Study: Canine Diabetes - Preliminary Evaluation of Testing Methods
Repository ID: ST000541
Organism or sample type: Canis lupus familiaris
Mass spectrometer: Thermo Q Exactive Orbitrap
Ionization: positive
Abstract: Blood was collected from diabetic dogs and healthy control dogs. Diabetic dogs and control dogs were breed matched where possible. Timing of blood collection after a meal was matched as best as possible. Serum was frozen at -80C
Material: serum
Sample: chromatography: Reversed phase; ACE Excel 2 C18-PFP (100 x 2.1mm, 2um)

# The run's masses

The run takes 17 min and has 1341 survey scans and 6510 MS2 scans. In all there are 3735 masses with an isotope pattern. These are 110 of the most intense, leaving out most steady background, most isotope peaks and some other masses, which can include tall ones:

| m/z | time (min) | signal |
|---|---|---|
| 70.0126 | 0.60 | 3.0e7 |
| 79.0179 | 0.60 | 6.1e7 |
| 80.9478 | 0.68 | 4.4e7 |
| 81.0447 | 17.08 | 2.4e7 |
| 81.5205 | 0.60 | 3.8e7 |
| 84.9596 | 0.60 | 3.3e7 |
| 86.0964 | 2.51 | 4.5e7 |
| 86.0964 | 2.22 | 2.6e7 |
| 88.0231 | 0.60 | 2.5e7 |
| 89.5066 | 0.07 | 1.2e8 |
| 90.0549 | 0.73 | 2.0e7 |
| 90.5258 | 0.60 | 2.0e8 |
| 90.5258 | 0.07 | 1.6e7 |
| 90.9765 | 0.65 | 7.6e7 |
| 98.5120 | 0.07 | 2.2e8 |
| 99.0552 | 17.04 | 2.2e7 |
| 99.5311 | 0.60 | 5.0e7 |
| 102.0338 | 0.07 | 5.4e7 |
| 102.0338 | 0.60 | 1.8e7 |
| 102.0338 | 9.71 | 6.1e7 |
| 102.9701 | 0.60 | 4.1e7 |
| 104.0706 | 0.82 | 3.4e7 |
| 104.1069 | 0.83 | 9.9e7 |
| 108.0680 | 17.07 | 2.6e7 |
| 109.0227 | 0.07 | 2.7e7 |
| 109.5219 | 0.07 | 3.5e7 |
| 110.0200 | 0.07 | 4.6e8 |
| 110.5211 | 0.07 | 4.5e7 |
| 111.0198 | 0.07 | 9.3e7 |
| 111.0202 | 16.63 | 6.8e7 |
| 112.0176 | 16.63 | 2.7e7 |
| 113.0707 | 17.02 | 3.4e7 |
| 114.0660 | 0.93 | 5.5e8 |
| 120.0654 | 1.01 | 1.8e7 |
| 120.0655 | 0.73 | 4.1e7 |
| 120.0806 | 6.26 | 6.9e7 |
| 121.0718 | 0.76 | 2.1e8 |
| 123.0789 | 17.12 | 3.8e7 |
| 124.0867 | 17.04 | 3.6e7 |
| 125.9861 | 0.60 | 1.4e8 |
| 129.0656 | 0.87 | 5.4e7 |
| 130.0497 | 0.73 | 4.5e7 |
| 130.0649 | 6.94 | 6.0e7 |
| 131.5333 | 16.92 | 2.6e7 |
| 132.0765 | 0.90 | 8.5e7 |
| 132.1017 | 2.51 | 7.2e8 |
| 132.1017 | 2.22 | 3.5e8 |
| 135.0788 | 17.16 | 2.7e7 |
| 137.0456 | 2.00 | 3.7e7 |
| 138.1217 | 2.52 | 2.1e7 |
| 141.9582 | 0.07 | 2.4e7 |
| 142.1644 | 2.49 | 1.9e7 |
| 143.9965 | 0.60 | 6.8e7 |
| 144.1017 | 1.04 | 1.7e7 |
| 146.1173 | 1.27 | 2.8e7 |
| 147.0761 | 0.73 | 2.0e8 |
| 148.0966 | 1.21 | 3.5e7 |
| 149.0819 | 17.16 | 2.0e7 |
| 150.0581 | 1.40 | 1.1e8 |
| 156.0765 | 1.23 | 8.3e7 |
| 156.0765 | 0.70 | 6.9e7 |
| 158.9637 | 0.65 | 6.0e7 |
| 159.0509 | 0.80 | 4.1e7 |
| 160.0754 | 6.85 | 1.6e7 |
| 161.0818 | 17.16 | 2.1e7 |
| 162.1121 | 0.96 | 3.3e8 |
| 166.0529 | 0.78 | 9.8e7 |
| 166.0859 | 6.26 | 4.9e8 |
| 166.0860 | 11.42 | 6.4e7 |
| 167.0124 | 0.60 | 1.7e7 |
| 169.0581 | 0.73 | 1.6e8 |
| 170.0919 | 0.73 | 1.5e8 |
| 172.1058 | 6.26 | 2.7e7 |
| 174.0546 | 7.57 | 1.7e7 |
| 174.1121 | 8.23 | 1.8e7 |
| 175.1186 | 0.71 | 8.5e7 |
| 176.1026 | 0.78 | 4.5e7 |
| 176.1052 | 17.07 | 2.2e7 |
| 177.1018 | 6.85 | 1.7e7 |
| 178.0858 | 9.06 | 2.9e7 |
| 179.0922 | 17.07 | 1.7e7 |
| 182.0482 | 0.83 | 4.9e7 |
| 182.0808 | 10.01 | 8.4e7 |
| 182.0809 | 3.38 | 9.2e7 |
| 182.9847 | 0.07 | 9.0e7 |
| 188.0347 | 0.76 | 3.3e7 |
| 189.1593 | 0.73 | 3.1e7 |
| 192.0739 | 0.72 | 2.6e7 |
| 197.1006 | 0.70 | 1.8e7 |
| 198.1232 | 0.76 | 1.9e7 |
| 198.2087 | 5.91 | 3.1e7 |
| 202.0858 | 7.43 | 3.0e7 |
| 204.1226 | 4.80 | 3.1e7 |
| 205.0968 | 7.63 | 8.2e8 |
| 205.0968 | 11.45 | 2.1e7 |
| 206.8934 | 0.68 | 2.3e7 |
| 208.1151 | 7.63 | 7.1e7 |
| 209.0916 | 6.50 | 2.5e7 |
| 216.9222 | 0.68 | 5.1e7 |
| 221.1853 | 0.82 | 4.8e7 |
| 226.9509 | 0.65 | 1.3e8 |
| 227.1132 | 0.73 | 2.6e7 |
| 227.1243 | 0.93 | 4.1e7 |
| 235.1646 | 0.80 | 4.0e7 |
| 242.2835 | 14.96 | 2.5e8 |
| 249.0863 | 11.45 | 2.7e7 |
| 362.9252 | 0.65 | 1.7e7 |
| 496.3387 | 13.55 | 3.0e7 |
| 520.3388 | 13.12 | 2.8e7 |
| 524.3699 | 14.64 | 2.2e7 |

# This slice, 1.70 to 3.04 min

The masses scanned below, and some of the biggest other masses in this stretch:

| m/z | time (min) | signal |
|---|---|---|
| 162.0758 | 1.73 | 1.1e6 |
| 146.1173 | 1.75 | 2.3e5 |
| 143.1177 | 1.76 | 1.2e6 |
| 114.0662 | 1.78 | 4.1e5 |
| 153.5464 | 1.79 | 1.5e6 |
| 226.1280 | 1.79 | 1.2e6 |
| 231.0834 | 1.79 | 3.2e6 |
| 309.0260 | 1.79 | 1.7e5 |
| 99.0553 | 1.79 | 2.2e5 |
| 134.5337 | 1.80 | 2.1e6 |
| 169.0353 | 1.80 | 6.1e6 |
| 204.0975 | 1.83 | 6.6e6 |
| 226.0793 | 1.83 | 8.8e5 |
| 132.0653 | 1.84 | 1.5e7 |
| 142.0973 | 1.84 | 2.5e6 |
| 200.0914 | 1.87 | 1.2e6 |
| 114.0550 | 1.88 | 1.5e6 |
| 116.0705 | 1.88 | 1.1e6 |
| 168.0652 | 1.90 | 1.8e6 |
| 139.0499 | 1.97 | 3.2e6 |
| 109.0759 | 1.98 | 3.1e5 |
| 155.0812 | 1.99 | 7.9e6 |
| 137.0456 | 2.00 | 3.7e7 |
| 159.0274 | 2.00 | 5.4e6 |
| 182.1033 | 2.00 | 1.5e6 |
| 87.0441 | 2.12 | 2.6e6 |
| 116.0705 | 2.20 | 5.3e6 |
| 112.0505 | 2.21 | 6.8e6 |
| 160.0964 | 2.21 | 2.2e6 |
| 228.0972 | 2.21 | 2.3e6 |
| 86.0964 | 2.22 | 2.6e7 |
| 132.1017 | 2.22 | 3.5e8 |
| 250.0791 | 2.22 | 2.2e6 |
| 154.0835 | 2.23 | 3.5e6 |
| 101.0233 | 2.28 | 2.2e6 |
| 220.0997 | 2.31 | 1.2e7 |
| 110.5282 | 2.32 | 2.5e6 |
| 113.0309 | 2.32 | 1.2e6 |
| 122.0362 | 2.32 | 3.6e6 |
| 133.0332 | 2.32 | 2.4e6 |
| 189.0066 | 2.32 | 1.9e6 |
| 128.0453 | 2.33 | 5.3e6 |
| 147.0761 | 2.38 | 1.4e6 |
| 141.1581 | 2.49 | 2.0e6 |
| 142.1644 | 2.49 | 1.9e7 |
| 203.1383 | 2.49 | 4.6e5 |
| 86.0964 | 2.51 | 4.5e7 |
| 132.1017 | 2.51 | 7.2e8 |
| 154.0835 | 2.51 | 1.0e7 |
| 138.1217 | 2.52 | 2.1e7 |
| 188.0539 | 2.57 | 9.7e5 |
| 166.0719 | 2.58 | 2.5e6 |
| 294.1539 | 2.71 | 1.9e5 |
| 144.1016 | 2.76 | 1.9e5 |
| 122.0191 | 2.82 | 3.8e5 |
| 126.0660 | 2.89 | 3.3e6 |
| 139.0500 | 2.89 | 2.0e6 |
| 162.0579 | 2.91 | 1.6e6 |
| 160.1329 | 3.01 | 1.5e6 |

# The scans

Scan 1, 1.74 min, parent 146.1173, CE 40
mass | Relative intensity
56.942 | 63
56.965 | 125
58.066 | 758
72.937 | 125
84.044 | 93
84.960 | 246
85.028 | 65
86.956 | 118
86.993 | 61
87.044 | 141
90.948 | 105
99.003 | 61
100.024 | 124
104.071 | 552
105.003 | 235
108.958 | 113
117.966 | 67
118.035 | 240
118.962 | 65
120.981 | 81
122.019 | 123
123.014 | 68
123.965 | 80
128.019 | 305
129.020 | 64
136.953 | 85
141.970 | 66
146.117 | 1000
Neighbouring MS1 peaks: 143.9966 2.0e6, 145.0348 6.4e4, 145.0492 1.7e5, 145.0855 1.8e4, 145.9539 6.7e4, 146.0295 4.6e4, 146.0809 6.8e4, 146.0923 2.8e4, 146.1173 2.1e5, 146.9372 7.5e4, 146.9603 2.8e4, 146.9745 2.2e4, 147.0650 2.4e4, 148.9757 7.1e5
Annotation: Ion formula C7H16NO2+; adduct and structure open. The spectrum may be mixed.

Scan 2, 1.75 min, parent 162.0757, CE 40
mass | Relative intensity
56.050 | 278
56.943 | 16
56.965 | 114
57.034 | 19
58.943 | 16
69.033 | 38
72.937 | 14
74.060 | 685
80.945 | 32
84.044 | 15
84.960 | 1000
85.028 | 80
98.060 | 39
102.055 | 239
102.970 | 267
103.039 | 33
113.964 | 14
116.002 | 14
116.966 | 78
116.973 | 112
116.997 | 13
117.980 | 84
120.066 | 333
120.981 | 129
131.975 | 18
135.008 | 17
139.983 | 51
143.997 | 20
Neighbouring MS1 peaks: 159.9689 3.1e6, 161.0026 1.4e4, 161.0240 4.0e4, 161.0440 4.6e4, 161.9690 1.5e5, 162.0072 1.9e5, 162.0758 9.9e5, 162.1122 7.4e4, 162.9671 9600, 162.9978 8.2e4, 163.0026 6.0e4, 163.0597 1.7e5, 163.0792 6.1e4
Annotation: Likely formula C6H11NO4 ([M+H]+, ion C6H12NO4+). Much of the strong signal is not assigned to this ion.

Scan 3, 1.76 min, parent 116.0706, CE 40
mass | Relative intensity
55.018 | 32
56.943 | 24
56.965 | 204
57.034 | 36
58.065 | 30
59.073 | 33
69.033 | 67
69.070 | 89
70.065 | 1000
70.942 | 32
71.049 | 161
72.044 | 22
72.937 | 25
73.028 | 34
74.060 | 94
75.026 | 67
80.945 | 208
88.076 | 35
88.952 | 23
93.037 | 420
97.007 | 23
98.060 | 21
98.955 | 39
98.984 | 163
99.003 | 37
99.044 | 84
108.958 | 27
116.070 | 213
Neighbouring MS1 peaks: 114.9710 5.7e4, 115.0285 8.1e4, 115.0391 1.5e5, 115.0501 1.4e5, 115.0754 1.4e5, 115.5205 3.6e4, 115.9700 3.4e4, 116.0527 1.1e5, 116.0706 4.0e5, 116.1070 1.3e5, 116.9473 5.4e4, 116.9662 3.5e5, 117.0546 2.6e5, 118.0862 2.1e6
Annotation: Ion formula probably C5H10NO2+. (p = 0.66).
Peak formulas, by exact mass:
  69.033 = C4H5O+ (CH5NO lost)
  70.065 = C4H8N+ (CH2O2 lost)
  71.049 = C4H7O+ (CH3NO lost)
  74.060 = C3H8NO+ (C2H2O lost)
  99.044 = C5H7O2+ (NH3 lost)
  116.070 = C5H10NO2+ precursor

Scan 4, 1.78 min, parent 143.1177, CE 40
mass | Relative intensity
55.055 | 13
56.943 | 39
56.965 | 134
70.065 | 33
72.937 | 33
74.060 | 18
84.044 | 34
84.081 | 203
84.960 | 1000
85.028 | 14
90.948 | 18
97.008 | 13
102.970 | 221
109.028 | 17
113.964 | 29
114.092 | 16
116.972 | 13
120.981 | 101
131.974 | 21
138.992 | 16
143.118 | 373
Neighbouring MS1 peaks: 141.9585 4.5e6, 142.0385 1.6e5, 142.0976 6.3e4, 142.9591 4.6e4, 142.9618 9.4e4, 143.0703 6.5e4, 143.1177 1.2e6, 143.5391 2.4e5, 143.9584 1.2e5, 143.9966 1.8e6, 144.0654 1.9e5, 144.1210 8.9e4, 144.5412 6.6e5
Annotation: Ion formula probably C7H15N2O+. The call may need more than this one scan. Much of the strong signal is not assigned to this ion.

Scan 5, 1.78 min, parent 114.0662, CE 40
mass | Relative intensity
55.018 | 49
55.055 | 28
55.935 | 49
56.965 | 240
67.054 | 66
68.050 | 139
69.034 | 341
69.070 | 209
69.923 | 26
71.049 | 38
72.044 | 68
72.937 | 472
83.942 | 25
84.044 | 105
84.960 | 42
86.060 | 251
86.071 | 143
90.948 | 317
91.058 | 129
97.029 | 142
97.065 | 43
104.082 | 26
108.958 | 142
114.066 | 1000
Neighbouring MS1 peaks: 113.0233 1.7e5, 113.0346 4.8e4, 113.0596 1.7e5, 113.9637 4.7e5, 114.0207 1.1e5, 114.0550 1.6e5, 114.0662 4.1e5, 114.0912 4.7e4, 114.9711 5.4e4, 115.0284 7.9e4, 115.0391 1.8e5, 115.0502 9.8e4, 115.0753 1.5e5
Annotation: Likely formula C4H7N3O ([M+H]+, ion C4H8N3O+). The spectrum may be mixed.

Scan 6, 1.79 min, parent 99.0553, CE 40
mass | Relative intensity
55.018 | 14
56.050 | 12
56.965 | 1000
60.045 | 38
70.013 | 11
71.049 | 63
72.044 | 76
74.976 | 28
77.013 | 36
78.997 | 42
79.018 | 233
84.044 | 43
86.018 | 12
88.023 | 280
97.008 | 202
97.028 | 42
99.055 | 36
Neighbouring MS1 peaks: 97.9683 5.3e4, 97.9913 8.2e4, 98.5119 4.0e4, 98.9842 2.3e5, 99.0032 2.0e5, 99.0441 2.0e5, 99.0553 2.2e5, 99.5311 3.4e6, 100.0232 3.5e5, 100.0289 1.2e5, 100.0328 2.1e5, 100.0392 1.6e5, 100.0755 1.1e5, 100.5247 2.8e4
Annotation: Ion formula probably C4H7N2O+. The call may need more than this one scan. Much of the strong signal is not assigned to this ion. The spectrum may be mixed.

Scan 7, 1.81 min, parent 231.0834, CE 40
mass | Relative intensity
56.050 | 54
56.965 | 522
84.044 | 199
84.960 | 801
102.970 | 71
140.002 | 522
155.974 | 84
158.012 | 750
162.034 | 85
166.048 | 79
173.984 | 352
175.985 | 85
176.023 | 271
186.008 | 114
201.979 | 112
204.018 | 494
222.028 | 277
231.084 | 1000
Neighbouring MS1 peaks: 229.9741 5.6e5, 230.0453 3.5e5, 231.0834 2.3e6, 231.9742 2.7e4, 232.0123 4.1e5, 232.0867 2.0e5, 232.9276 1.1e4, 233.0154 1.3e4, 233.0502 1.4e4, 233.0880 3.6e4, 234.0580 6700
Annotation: No annotation.

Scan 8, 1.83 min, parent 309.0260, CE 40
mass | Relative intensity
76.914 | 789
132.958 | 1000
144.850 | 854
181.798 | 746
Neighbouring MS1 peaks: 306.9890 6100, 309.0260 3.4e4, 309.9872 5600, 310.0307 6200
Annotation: Reads as inorganic or metal-containing ion. (p = 0.65)

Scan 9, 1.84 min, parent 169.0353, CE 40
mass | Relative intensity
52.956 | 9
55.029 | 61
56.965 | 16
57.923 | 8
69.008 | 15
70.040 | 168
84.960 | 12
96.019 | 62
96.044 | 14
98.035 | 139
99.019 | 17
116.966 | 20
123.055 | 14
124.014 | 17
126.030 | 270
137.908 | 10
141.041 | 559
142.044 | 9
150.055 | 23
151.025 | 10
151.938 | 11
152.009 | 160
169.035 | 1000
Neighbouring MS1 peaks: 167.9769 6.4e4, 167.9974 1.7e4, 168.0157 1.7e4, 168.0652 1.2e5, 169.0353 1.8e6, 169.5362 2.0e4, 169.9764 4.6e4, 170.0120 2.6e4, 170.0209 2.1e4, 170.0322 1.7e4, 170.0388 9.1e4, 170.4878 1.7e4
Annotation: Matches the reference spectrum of Uric acid. Formula C5H4N4O3, ion [M+H]+, structure O=c1[nH]c(=O)c2[nH]c(=O)[nH]c2[nH]1. No standard was run, so an isomer is possible.
Peak formulas, by exact mass:
  55.029 = C2H3N2+
  69.008 = C2HN2O+
  96.019 = C3H2N3O+ (C2H3NO2 lost)
  98.035 = C3H4N3O+ (C2HNO2 lost)
  99.019 = C3H3N2O2+ (C2H2N2O lost)
  124.014 = C4H2N3O2+ (CH3NO lost)
  126.030 = C4H4N3O2+ (HNCO lost)
  141.041 = C4H5N4O2+ (CO lost)
  151.025 = C5H3N4O2+ (H2O lost)
  169.035 = C5H5N4O3+ precursor

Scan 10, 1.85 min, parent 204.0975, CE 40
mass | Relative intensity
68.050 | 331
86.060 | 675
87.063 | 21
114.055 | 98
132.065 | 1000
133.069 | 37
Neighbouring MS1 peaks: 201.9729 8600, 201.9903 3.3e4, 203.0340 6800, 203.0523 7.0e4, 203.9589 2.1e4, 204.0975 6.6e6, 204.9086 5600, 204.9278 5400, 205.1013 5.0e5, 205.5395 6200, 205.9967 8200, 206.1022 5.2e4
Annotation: Ion formula C7H14N3O4+; adduct and structure open. (p = 0.97).
Peak formulas, by exact mass:
  68.050 = C4H6N+
  86.060 = C4H8NO+
  114.055 = C5H8NO2+ (C2H6N2O2 lost)
  132.065 = C5H10NO3+ (C2H4N2O lost)

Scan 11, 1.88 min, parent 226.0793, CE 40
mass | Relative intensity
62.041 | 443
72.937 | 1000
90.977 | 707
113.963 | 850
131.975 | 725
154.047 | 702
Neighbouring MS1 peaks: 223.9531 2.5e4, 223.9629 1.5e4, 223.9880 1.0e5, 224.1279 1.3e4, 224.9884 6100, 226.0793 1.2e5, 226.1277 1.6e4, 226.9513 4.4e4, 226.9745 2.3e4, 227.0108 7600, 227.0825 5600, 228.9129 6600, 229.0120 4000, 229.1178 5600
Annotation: Ion formula C7H13N3NaO4+; adduct and structure open. Another ion of the same compound would help confirm this. Much of the strong signal is not assigned to this ion.

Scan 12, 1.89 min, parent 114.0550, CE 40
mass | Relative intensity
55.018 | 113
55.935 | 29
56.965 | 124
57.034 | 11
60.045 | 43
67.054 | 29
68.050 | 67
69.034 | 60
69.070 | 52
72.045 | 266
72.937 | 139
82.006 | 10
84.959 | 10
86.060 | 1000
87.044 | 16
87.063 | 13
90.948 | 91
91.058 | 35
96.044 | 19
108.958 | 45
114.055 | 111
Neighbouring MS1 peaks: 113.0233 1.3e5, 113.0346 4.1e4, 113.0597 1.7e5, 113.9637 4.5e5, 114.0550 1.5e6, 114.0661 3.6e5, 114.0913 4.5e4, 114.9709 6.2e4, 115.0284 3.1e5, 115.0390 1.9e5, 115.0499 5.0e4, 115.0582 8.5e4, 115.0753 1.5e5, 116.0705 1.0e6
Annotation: Ion formula C5H8NO2+; adduct and structure open. (p = 1.00).
Peak formulas, by exact mass:
  55.018 = C3H3O+ (C2H5NO lost)
  60.045 = C2H6NO+ (C3H2O lost)
  68.050 = C4H6N+ (CH2O2 lost)
  69.034 = C4H5O+ (CH3NO lost)
  72.045 = C3H6NO+ (C2H2O lost)
  86.060 = C4H8NO+ (CO lost)
  114.055 = C5H8NO2+ precursor

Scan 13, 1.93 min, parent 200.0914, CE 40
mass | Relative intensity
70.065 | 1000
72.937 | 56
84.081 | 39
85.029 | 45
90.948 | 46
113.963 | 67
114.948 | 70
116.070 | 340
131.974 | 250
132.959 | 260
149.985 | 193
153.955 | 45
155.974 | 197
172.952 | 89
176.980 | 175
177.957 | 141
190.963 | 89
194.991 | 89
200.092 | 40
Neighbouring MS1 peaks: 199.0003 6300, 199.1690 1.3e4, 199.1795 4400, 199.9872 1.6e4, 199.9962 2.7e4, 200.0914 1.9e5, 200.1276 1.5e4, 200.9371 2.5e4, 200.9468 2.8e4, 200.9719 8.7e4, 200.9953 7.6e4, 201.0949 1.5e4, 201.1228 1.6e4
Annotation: Ion formula probably C9H14NO4+. The call may need more than this one scan. (p = 0.84).
Peak formulas, by exact mass:
  70.065 = C4H8N+
  85.029 = C4H5O2+
  116.070 = C5H10NO2+ (C4H4O2 lost)
  200.092 = C9H14NO4+ precursor
Structure candidates for C9H13NO4 [M+H]+, most likely first:
  0.10 1-(3-oxobutanoyl)pyrrolidine-2-carboxylic acid, CC(=O)CC(=O)N1CCCC1C(=O)O (in silico)
  0.05 1-(4-oxobutanoyl)pyrrolidine-2-carboxylic acid, O=CCCC(=O)N1CCCC1C(=O)O
  0.04 (2-oxo-2-pyrrolidin-2-ylacetyl) propanoate, CCC(=O)OC(=O)C(=O)C1CCCN1
  0.81 none of these

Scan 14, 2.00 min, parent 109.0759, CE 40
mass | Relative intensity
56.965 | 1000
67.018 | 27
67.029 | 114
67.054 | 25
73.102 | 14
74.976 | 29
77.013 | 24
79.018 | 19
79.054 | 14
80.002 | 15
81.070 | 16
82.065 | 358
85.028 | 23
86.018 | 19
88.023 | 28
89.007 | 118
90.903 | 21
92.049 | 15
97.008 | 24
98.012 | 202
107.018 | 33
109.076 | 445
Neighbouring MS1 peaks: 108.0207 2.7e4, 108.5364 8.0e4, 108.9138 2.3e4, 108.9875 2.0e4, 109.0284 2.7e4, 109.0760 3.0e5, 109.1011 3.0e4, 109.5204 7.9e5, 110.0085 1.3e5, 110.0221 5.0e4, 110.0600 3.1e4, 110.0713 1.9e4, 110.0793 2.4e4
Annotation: Ion formula probably C6H9N2+. Possibly formed in the source. Much of the strong signal is not assigned to this ion. The spectrum may be mixed.

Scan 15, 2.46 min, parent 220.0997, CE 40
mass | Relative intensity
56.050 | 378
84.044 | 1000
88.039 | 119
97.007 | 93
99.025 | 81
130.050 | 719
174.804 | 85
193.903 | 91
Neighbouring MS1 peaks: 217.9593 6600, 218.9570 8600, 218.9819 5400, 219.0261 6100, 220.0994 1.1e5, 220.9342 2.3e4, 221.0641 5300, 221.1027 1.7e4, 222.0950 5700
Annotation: Ion formula C9H18NO3S+; adduct and structure open. (p = 1.00). Likely class: Carboxylic acids and derivatives.
Peak formulas, by exact mass:
  56.050 = C3H6N+
  84.044 = C4H6NO+
  88.039 = C3H6NO2+
  130.050 = C5H8NO3+ (C4H10S lost)
Structure candidates, most likely first:
  0.09 CCC[S+](C)CC(NC(C)=O)C(=O)O as [M]+ (in silico)
  0.06 2-acetamido-3-butan-2-ylsulfanylpropanoic acid, CCC(C)SCC(NC(C)=O)C(=O)O as [M+H]+
  0.05 2-acetamido-3-butylsulfanylpropanoic acid, CCCCSCC(NC(C)=O)C(=O)O as [M+H]+
  0.04 CC[S+](CC)CC(NC(C)=O)C(=O)O as [M]+ (in silico)
  0.76 none of these

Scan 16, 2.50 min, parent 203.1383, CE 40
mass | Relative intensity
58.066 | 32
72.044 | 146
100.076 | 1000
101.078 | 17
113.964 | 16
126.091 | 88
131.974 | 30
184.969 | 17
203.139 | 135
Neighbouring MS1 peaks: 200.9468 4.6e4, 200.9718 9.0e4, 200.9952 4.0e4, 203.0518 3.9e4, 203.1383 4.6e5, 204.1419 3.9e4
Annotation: Ion formula C9H19N2O3+; adduct and structure open. (p = 1.00).
Peak formulas, by exact mass:
  72.044 = C3H6NO+
  100.076 = C5H10NO+
  126.091 = C7H12NO+ (C2H7NO2 lost)
  203.139 = C9H19N2O3+ precursor

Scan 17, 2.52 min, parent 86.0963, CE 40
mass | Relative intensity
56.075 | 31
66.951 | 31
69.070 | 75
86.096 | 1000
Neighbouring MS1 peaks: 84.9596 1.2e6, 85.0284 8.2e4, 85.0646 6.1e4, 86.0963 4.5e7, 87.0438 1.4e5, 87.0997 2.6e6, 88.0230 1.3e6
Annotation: Ion formula C5H12N+; adduct and structure open. (p = 1.00).
Peak formulas, by exact mass:
  69.070 = C5H9+ (NH3 lost)
  86.096 = C5H12N+ precursor

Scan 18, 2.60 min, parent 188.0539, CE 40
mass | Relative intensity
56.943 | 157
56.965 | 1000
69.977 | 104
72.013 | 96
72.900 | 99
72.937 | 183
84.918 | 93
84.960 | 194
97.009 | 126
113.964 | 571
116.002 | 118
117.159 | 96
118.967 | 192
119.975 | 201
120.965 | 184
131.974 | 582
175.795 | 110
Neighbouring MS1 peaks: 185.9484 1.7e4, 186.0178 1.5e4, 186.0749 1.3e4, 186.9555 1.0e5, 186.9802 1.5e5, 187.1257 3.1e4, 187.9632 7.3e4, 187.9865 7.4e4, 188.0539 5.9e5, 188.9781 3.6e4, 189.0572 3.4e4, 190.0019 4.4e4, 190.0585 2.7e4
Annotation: Ion formula probably C6H7N5NaO+. Another ion of the same compound would help confirm this. Much of the strong signal is not assigned to this ion.

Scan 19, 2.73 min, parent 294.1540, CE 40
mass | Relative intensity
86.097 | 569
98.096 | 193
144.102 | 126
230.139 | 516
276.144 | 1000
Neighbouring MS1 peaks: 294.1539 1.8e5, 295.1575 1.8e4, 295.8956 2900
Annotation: Likely formula C12H23NO7 ([M+H]+, ion C12H24NO7+). (p = 0.96).
Peak formulas, by exact mass:
  86.097 = C5H12N+
  98.096 = C6H12N+
  144.102 = C7H14NO2+
  230.139 = C11H20NO4+ (CH2O2 + H2O lost)
  276.144 = C12H22NO6+ (H2O lost)

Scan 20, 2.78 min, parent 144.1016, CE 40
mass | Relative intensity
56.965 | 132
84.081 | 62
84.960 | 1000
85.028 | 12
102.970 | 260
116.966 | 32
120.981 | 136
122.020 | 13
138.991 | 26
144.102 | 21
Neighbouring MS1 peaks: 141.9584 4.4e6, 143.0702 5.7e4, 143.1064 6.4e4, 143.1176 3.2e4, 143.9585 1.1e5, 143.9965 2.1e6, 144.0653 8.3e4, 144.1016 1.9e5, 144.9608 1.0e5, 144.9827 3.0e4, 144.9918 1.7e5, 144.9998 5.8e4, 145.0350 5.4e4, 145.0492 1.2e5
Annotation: Ion formula probably C7H14NO2+. The call may need more than this one scan. Much of the strong signal is not assigned to this ion. The spectrum may be mixed.

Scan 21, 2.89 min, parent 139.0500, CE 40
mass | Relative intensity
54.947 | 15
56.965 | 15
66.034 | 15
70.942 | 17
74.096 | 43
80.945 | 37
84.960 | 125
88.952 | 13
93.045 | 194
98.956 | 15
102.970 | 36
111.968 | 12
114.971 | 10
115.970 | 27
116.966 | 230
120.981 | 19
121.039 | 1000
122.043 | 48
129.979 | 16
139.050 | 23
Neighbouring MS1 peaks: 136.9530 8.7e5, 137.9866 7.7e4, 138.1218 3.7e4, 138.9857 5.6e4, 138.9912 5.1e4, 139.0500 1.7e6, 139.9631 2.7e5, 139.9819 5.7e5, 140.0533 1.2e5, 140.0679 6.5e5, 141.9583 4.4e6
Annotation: [M+H]+ of C6H6N2O2; best candidate, uncertain: Urocanic acid, O=C(O)C=Cc1cnc[nH]1. Another ion of the same compound would help confirm this. (p = 0.51).
Peak formulas, by exact mass:
  93.045 = C5H5N2+ (CH2O2 lost)
  121.039 = C6H5N2O+ (H2O lost)
  139.050 = C6H7N2O2+ precursor

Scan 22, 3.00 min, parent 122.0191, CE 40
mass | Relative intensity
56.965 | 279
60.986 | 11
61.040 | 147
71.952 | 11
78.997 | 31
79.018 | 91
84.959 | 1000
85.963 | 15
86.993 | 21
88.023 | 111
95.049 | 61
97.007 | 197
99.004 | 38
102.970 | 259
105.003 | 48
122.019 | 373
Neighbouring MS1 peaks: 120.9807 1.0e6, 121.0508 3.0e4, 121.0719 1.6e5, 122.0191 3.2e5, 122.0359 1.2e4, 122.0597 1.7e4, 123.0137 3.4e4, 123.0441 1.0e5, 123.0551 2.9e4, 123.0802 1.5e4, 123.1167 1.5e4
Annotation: Unknown.

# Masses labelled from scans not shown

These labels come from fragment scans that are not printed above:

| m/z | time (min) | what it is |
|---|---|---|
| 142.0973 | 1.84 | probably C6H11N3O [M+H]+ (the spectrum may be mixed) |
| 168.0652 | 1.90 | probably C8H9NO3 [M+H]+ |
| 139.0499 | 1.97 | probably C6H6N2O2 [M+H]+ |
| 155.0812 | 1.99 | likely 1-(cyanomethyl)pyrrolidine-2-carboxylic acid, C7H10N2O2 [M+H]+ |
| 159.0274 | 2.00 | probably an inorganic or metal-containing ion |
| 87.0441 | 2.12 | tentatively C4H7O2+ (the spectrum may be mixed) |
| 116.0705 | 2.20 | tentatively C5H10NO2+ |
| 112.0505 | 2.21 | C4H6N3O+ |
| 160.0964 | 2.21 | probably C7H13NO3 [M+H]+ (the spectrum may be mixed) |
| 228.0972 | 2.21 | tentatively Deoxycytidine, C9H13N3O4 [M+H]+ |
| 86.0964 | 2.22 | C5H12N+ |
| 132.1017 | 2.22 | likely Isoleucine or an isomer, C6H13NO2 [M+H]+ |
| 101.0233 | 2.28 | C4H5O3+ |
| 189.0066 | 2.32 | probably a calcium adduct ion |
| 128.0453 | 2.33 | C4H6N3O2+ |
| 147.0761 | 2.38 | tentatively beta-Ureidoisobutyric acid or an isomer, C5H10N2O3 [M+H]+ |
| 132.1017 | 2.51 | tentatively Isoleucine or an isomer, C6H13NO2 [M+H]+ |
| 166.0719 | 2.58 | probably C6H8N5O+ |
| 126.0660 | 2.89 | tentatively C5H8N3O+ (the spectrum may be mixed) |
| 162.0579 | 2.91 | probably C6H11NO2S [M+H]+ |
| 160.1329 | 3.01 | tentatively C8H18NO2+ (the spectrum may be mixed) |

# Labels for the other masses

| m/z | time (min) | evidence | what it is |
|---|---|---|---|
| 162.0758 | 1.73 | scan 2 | probably C6H11NO4 [M+H]+ (the spectrum may be mixed) |
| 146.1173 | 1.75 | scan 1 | probably C7H16NO2+ (the spectrum may be mixed) |
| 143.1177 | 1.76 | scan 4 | tentatively C7H15N2O+ (the spectrum may be mixed) |
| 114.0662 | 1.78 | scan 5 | probably C4H7N3O [M+H]+ (the spectrum may be mixed) |
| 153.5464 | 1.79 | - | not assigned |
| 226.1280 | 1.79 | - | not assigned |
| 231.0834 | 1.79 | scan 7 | not assigned |
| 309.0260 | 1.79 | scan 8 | probably an inorganic or metal-containing ion |
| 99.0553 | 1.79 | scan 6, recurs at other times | tentatively C4H7N2O+ (the spectrum may be mixed) (perhaps background, or a peak's tail) |
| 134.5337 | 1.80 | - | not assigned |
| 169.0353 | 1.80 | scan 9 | putatively Uric acid, C5H4N4O3 [M+H]+ |
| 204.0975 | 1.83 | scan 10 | C7H14N3O4+ |
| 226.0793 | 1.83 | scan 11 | probably C7H13N3NaO4+ (the spectrum may be mixed) |
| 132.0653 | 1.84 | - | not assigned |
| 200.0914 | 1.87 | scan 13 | tentatively C9H14NO4+ |
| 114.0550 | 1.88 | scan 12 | C5H8NO2+ |
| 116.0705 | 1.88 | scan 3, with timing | C5H10NO2+, probably an in-source fragment of the molecule that gives 200.0914 (tentatively C9H14NO4+) |
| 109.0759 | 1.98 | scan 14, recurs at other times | tentatively C6H9N2+ (the spectrum may be mixed) (perhaps background, or a peak's tail) |
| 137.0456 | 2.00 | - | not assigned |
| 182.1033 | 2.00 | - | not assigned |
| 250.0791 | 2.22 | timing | probably [M+Na]+ of the molecule that gives 228.0972 (tentatively Deoxycytidine) |
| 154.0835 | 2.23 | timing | probably [M+Na]+ of the molecule that gives 132.1017 (likely Isoleucine or an isomer) |
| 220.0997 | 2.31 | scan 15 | C9H18NO3S+ |
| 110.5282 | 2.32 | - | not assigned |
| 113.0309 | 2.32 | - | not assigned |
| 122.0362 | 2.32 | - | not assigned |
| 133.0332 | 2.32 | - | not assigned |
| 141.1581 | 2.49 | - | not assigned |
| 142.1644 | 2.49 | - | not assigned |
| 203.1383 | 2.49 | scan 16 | C9H19N2O3+ |
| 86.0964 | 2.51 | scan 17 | C5H12N+ |
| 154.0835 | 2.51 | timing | probably [M+Na]+ of the molecule that gives 132.1017 (tentatively Isoleucine or an isomer) |
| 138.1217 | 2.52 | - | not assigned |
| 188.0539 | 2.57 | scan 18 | tentatively C6H7N5NaO+ (the spectrum may be mixed) |
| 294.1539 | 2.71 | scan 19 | probably C12H23NO7 [M+H]+ |
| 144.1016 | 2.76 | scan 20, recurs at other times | tentatively C7H14NO2+ (the spectrum may be mixed) (perhaps background, or a peak's tail) |
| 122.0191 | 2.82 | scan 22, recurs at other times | not assigned (perhaps background, or a peak's tail) |
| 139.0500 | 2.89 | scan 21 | tentatively Urocanic acid, C6H6N2O2 [M+H]+ |

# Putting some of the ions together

- At 2.21 min, 2 masses probably come from one molecule, tentatively Deoxycytidine (C9H13N3O4): 228.0972 [M+H]+ and 250.0791 [M+Na]+.
- At 2.22 min, 2 masses probably come from one molecule, likely Isoleucine or an isomer (C6H13NO2): 132.1017 [M+H]+ and 154.0835 [M+Na]+.
- At 2.51 min, 2 masses probably come from one molecule, tentatively Isoleucine or an isomer (C6H13NO2): 132.1017 [M+H]+ and 154.0835 [M+Na]+.